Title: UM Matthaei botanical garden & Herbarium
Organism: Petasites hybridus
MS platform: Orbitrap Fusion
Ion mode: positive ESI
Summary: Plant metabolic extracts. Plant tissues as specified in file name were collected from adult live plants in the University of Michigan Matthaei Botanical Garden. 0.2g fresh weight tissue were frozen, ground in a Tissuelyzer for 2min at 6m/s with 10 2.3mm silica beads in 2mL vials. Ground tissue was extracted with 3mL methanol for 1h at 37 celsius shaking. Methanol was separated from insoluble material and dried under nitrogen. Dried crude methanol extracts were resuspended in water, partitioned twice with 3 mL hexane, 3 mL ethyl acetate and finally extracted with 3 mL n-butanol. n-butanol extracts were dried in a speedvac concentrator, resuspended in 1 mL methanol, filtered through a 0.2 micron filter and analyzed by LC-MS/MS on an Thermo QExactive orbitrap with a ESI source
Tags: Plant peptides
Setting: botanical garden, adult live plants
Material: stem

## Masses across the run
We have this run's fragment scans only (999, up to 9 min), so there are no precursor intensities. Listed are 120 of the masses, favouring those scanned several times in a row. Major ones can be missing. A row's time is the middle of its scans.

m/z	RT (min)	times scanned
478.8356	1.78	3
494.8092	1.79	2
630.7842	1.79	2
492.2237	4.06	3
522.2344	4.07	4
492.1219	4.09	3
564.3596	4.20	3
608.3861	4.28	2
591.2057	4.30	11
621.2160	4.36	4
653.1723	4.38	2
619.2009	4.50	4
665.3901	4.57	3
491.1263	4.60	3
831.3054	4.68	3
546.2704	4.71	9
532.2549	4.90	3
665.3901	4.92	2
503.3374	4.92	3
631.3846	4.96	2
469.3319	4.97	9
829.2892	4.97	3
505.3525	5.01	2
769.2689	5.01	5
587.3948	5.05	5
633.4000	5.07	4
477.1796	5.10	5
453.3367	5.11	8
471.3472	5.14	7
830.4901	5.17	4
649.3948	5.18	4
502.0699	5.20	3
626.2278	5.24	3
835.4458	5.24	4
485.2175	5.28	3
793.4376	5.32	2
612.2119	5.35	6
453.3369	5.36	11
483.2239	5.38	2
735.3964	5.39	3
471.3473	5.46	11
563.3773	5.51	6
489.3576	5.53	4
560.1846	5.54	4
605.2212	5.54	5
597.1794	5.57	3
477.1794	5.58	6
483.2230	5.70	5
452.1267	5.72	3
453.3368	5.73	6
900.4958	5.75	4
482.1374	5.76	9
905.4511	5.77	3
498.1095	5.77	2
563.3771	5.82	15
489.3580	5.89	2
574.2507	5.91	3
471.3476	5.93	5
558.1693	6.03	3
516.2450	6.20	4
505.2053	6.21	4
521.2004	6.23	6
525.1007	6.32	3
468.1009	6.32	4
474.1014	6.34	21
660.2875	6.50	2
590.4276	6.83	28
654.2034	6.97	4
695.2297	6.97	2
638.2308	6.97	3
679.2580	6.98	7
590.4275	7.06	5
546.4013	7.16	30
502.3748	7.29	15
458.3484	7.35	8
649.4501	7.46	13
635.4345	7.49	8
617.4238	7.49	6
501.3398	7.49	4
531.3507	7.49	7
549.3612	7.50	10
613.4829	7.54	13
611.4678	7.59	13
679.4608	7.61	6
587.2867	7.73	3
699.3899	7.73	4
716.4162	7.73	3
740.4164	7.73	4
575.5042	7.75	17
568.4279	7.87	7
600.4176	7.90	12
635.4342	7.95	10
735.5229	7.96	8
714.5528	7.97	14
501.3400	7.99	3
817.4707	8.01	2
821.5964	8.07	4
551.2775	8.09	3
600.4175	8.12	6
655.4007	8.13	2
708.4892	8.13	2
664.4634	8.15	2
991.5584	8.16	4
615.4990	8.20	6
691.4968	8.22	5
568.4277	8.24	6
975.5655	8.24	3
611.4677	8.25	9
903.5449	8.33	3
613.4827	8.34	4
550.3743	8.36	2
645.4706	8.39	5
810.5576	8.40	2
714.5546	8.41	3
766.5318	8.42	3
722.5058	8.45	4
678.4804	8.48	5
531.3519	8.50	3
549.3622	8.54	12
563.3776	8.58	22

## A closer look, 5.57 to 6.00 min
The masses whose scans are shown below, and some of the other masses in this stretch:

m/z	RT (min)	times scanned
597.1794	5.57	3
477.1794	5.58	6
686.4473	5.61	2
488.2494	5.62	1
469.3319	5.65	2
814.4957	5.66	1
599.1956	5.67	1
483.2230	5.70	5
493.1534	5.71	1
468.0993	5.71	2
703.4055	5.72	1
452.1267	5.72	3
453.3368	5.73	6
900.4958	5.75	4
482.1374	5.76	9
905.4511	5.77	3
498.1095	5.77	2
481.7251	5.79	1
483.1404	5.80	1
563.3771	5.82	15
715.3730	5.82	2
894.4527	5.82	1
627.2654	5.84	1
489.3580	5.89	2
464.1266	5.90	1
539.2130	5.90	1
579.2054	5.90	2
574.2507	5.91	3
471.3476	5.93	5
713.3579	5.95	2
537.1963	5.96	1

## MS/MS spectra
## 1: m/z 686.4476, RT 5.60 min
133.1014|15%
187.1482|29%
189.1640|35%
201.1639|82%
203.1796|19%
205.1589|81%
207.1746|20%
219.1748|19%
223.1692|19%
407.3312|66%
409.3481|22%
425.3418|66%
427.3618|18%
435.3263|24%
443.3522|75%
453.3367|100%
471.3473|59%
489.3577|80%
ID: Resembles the [M+NH4]+ spectrum of Glucopyranose, 1-O-[(2alpha,3beta,5xi,9xi,18xi,19alpha)-2,3,19-trihydroxy-28-oxoolean-12-en-28-yl]- (CC1(C)CCC2(C(=O)OC3OC(CO)C(O)C(O)C3O)CCC3(C)C(=CCC4C5(C)CC(O)C(O)C(C)(C)C5CCC43C)C2C1O, m/z 668.4368); the precursor differs by +H2O. Ion formula C36H64NO11+. The formula is firmer than the structure.

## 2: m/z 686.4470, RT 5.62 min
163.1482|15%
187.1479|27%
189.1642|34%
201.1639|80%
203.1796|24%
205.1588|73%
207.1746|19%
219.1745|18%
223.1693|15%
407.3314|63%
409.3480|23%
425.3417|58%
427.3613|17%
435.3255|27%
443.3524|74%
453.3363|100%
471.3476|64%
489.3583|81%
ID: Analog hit: a known compound | CC1(C)CCC2(C(=O)OC3OC(CO)C(O)C(O)C3O)CCC3(C)C(=CCC4C5(C)CC(O)C(O)C(C)(C)C5C(O)CC43C)C2C1O | [M+NH4]+ | delta +2.0157 | +H2. So [M+NH4]+ of C36H60O11. Treat the relationship as a lead only.

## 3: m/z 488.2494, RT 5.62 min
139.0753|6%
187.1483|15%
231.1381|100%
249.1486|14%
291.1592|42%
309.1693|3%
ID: Ion C23H38NO10+, likely [M+NH4]+ of C23H34O10; structure open. Confidence 0.77.

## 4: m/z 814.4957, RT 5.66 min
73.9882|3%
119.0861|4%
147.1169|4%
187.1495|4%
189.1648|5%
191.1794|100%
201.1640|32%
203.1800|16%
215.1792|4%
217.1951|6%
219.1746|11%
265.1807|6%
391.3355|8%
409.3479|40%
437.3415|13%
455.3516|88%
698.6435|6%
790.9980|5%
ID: Ion C42H72NO14+, likely [M+NH4]+ of C42H68O14; structure open. Confidence 0.98. Likely class: Prenol lipids.
Chance of each structure for C42H68O14 [M+NH4]+: Eclalbasaponin I, CC1(C)CCC2(C(=O)OC3OC(CO)C(O)C(O)C3O)C(O)CC3(C)C(=CCC4C5(C)CCC(OC6OC(CO)C(O)C(O)C6O)C(C)(C)C5CCC43C)C2C1: 21%; CC1(CO)CCC2(C(=O)OC3OC(CO)C(O)C(O)C3O)CCC3(C)C(=CCC4C5(C)CCC(OC6OC(CO)C(O)C(O)C6O)C(C)(C)C5CCC43C)C2C1: 7%; none of these: 72%

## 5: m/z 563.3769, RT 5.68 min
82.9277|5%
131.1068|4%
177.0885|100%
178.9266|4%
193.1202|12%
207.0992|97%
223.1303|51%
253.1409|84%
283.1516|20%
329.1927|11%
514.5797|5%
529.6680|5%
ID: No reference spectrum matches. Candidate ion formulas, none certain: C27H56NaO10+ 0.53. Top candidate: [M+Na]+ of C27H56O10.

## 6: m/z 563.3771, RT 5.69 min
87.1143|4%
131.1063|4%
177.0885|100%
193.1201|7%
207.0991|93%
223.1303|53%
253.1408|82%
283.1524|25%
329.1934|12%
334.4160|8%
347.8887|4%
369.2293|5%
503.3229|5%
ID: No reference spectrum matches. Candidate ion formulas, none certain: C27H56NaO10+ 0.55. Top candidate: [M+Na]+ of C27H56O10.

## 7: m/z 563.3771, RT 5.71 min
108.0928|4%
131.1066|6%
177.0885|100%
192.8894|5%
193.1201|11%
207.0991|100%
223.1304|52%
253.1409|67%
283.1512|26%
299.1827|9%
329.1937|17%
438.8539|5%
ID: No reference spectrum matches. Candidate ion formulas, none certain: C27H56NaO10+ 0.52. Top candidate: [M+Na]+ of C27H56O10.

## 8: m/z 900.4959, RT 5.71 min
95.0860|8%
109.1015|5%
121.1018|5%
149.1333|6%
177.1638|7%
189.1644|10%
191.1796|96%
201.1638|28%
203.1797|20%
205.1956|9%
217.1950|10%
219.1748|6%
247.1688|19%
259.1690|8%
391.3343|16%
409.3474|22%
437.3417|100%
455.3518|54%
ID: Ion C45H74NO17+, likely [M+NH4]+ of C45H70O17; structure open. Confidence 0.96. Likely class: Prenol lipids.

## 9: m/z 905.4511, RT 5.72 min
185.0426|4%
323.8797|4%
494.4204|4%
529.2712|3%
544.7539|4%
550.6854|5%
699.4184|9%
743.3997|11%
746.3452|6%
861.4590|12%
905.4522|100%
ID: Comes out with scan 8, and together they fit one molecule, C45H70O17, as [M+NH4]+ there and [M+Na]+ here. The ion is then C45H70NaO17+.

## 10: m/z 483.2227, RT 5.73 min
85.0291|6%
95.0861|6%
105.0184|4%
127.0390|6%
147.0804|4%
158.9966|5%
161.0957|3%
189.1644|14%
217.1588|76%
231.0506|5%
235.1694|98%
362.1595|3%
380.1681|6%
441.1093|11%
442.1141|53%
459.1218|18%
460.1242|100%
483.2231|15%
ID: Composition C24H35O10+; not identified further. Confidence 0.95. Likely class: Prenol lipids. A better scan would help confirm this.

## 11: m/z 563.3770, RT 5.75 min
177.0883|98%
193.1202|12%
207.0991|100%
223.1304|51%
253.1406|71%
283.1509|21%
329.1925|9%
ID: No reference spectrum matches. Candidate ion formulas, none certain: C27H56NaO10+ 0.57. Top candidate: [M+Na]+ of C27H56O10.

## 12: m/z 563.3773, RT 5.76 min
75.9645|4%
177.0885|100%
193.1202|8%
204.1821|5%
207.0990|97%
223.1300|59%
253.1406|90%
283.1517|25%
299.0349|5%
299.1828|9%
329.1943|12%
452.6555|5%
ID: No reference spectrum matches. Candidate ion formulas, none certain: C27H56NaO10+ 0.59. Top candidate: [M+Na]+ of C27H56O10.

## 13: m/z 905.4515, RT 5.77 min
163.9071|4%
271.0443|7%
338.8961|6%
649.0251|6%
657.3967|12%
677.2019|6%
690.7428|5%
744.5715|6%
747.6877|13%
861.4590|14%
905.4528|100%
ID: Elutes with scan 8, and together they fit one molecule, C45H70O17, as [M+NH4]+ there and [M+Na]+ here. So this ion is probably C45H70NaO17+.

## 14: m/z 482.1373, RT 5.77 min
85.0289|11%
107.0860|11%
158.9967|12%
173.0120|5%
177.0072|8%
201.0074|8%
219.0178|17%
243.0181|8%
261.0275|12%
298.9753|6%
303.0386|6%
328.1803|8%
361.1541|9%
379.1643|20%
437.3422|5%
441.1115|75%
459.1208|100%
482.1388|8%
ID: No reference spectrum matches. No confident formula. Fragments with one fitting formula: 107.0860 C8H11+, 85.0289 C4H5O2+.

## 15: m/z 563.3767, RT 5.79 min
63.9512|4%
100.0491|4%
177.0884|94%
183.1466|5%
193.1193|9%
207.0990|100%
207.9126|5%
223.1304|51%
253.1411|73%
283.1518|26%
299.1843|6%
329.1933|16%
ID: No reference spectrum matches. Candidate ion formulas, none certain: C27H56NaO10+ 0.62. Top candidate: [M+Na]+ of C27H56O10.

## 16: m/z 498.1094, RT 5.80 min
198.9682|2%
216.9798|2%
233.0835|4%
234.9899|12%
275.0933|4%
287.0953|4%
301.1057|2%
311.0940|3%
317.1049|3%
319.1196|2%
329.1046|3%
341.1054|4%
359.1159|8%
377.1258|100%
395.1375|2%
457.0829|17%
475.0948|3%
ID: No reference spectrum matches. Candidate ion formulas, none certain: C25H19F3N3O3S+ 0.47.

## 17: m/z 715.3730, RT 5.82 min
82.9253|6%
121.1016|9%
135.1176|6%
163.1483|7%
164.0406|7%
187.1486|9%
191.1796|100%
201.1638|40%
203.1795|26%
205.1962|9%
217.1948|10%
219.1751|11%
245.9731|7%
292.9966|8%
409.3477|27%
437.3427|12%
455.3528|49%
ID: [M+H]+ of C36H58O12S; a weak lead is CC1(C)CCC2(C(=O)OC3OC(CO)C(O)C(O)C3O)CCC3(CO)C(=CCC4C5(C)CCC(OS(=O)(=O)O)C(C)(C)C5CCC43C)C2C1 or something close to it. Confidence 0.52. Likely class: Prenol lipids.

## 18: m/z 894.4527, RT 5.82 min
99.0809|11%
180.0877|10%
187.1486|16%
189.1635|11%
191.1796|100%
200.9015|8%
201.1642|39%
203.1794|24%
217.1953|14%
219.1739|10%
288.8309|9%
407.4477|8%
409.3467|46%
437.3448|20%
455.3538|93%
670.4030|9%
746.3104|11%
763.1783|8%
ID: Ion C42H72NO17S+, likely [M+NH4]+ of C42H68O17S; structure open. Confidence 0.81. Likely class: Prenol lipids.
Chance of each structure for C42H68O17S [M+NH4]+: CC1(C)CCC2(C(=O)OC3OC(COC4OC(CO)C(O)C(O)C4O)C(O)C(O)C3O)CCC3(C)C(=CCC4C5(C)CCC(O)C(C)(COS(=O)(=O)O)C5CCC43C)C2C1: 15%; CC1CCC2(C(=O)OC3OC(COC4OC(CO)C(O)C(O)C4O)C(O)C(O)C3O)CCC3(C)C(=CCC4C5(C)CCC(O)C(C)(COS(=O)(=O)O)C5CCC43C)C2C1C: 10%; CC1(C)CCC2(C(=O)OC3OC(COC4OC(CO)C(O)C(O)C4O)C(O)C(O)C3O)CCC3(C)C(=CCC4C5(C)CCC(OS(=O)(=O)O)C(C)(CO)C5CCC43C)C2C1: 4%; CC1(C)CCC2(C(=O)OC3OC(CO)C(O)C(O)C3O)C(O)CC3(C)C(=CCC4C5(C)CCC(OC6OC(CO)C(O)C(OS(=O)(=O)O)C6O)C(C)(C)C5CCC43C)C2C1 (in silico): 3%; none of these: 68%

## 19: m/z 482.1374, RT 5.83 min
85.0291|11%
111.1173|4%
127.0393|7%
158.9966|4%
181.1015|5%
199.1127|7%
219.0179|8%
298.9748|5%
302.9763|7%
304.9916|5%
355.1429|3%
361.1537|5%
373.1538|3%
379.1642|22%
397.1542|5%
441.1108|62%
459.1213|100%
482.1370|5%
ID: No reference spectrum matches. No confident formula. Fragments with one fitting formula: 127.0393 C6H7O3+, 85.0291 C4H5O2+.

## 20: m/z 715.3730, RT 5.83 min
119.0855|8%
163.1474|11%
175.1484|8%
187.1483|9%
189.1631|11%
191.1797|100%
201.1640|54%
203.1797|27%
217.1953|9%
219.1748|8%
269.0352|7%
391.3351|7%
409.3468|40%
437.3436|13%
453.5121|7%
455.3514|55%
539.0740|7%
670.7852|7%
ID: [M+H]+ of C36H58O12S; a weak lead is CC1(C)CCC2(C(=O)OC3OC(CO)C(O)C(O)C3O)CCC3(CO)C(=CCC4C5(C)CCC(OS(=O)(=O)O)C(C)(C)C5CCC43C)C2C1 or something close to it. Confidence 0.51. Likely class: Prenol lipids.

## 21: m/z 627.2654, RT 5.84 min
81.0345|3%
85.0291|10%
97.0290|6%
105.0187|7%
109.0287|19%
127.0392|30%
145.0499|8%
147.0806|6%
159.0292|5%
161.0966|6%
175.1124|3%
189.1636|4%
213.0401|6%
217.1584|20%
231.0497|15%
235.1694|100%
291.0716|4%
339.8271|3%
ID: Ion C30H43O14+, likely [M+H]+ of C30H42O14; structure open. Confidence 0.87.

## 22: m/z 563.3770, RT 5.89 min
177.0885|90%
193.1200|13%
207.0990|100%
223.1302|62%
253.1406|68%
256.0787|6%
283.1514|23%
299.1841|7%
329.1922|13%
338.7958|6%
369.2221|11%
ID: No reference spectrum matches. Candidate ion formulas, none certain: C27H56NaO10+ 0.52. Top candidate: [M+Na]+ of C27H56O10.

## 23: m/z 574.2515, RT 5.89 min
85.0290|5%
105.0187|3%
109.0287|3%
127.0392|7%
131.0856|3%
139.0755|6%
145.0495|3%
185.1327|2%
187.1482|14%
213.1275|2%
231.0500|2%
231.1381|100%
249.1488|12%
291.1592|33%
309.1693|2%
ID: Ion C26H40NO13+, likely [M+NH4]+ of C26H36O13; structure open. Confidence 0.99.

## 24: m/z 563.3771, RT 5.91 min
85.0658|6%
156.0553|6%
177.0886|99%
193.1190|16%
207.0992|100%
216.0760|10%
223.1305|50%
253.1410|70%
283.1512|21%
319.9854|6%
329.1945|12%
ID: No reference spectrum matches. Candidate ion formulas, none certain: C27H56NaO10+ 0.41. Fragments with one fitting formula: 156.0553 C9H6N3+.

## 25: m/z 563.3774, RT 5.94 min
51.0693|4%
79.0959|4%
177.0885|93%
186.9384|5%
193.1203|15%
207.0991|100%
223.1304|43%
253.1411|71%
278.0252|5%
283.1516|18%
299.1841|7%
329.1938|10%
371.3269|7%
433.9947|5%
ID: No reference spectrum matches. Candidate ion formulas, none certain: C27H56NaO10+ 0.42.

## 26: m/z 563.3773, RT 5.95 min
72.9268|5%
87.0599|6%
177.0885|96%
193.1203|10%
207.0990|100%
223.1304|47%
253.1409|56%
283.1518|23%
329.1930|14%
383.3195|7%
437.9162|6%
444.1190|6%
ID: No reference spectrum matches. Candidate ion formulas, none certain: C27H56NaO10+ 0.53. Top candidate: [M+Na]+ of C27H56O10.

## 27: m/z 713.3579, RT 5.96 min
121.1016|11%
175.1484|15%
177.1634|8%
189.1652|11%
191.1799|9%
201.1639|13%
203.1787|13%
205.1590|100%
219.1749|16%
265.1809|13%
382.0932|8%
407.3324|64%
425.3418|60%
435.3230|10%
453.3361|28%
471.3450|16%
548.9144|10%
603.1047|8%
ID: Ion C36H57O12S+, likely [M+H]+ of C36H56O12S; structure open. Confidence 0.81.

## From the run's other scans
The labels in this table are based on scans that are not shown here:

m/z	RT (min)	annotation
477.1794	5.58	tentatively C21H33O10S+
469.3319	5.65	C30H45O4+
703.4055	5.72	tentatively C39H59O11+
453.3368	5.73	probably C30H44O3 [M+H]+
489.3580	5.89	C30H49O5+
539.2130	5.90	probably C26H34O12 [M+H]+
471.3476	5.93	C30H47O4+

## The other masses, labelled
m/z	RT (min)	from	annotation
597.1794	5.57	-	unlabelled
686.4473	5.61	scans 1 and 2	probably C36H60O11 [M+NH4]+
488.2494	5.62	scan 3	probably C23H34O10 [M+NH4]+
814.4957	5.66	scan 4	probably C42H68O14 [M+NH4]+
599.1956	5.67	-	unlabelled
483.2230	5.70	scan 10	probably C24H35O10+
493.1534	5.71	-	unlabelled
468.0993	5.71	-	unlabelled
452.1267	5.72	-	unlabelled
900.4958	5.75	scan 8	probably C45H70O17 [M+NH4]+
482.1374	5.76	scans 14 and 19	unlabelled
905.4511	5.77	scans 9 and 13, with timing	probably [M+Na]+ of the molecule that gives 900.4958 (C45H70O17)
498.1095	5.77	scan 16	unlabelled
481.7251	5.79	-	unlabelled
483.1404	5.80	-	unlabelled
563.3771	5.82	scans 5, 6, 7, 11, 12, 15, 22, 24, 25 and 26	unlabelled
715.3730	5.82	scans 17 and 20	tentatively CC1(C)CCC2(C(=O)OC3OC(CO)C(O)C(O)C3O)CCC3(CO)C(=CCC4C5(C)CCC(OS(=O)(=O)O)C(C)(C)C5CCC43C)C2C1 or an isomer, C36H58O12S [M+H]+
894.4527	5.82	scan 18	probably C42H68O17S [M+NH4]+
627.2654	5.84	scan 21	probably C30H42O14 [M+H]+
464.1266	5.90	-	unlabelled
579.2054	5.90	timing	probably [M+Na]+ of the molecule that gives 574.2507 (C26H36O13)
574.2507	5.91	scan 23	probably C26H36O13 [M+NH4]+
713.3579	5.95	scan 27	probably C36H56O12S [M+H]+
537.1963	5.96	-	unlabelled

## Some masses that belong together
- At 5.75 min, 2 masses probably come from one molecule, C45H70O17: 900.4958 [M+NH4]+ and 905.4511 [M+Na]+.
- At 5.91 min, 2 masses probably come from one molecule, C26H36O13: 574.2507 [M+NH4]+ and 579.2054 [M+Na]+.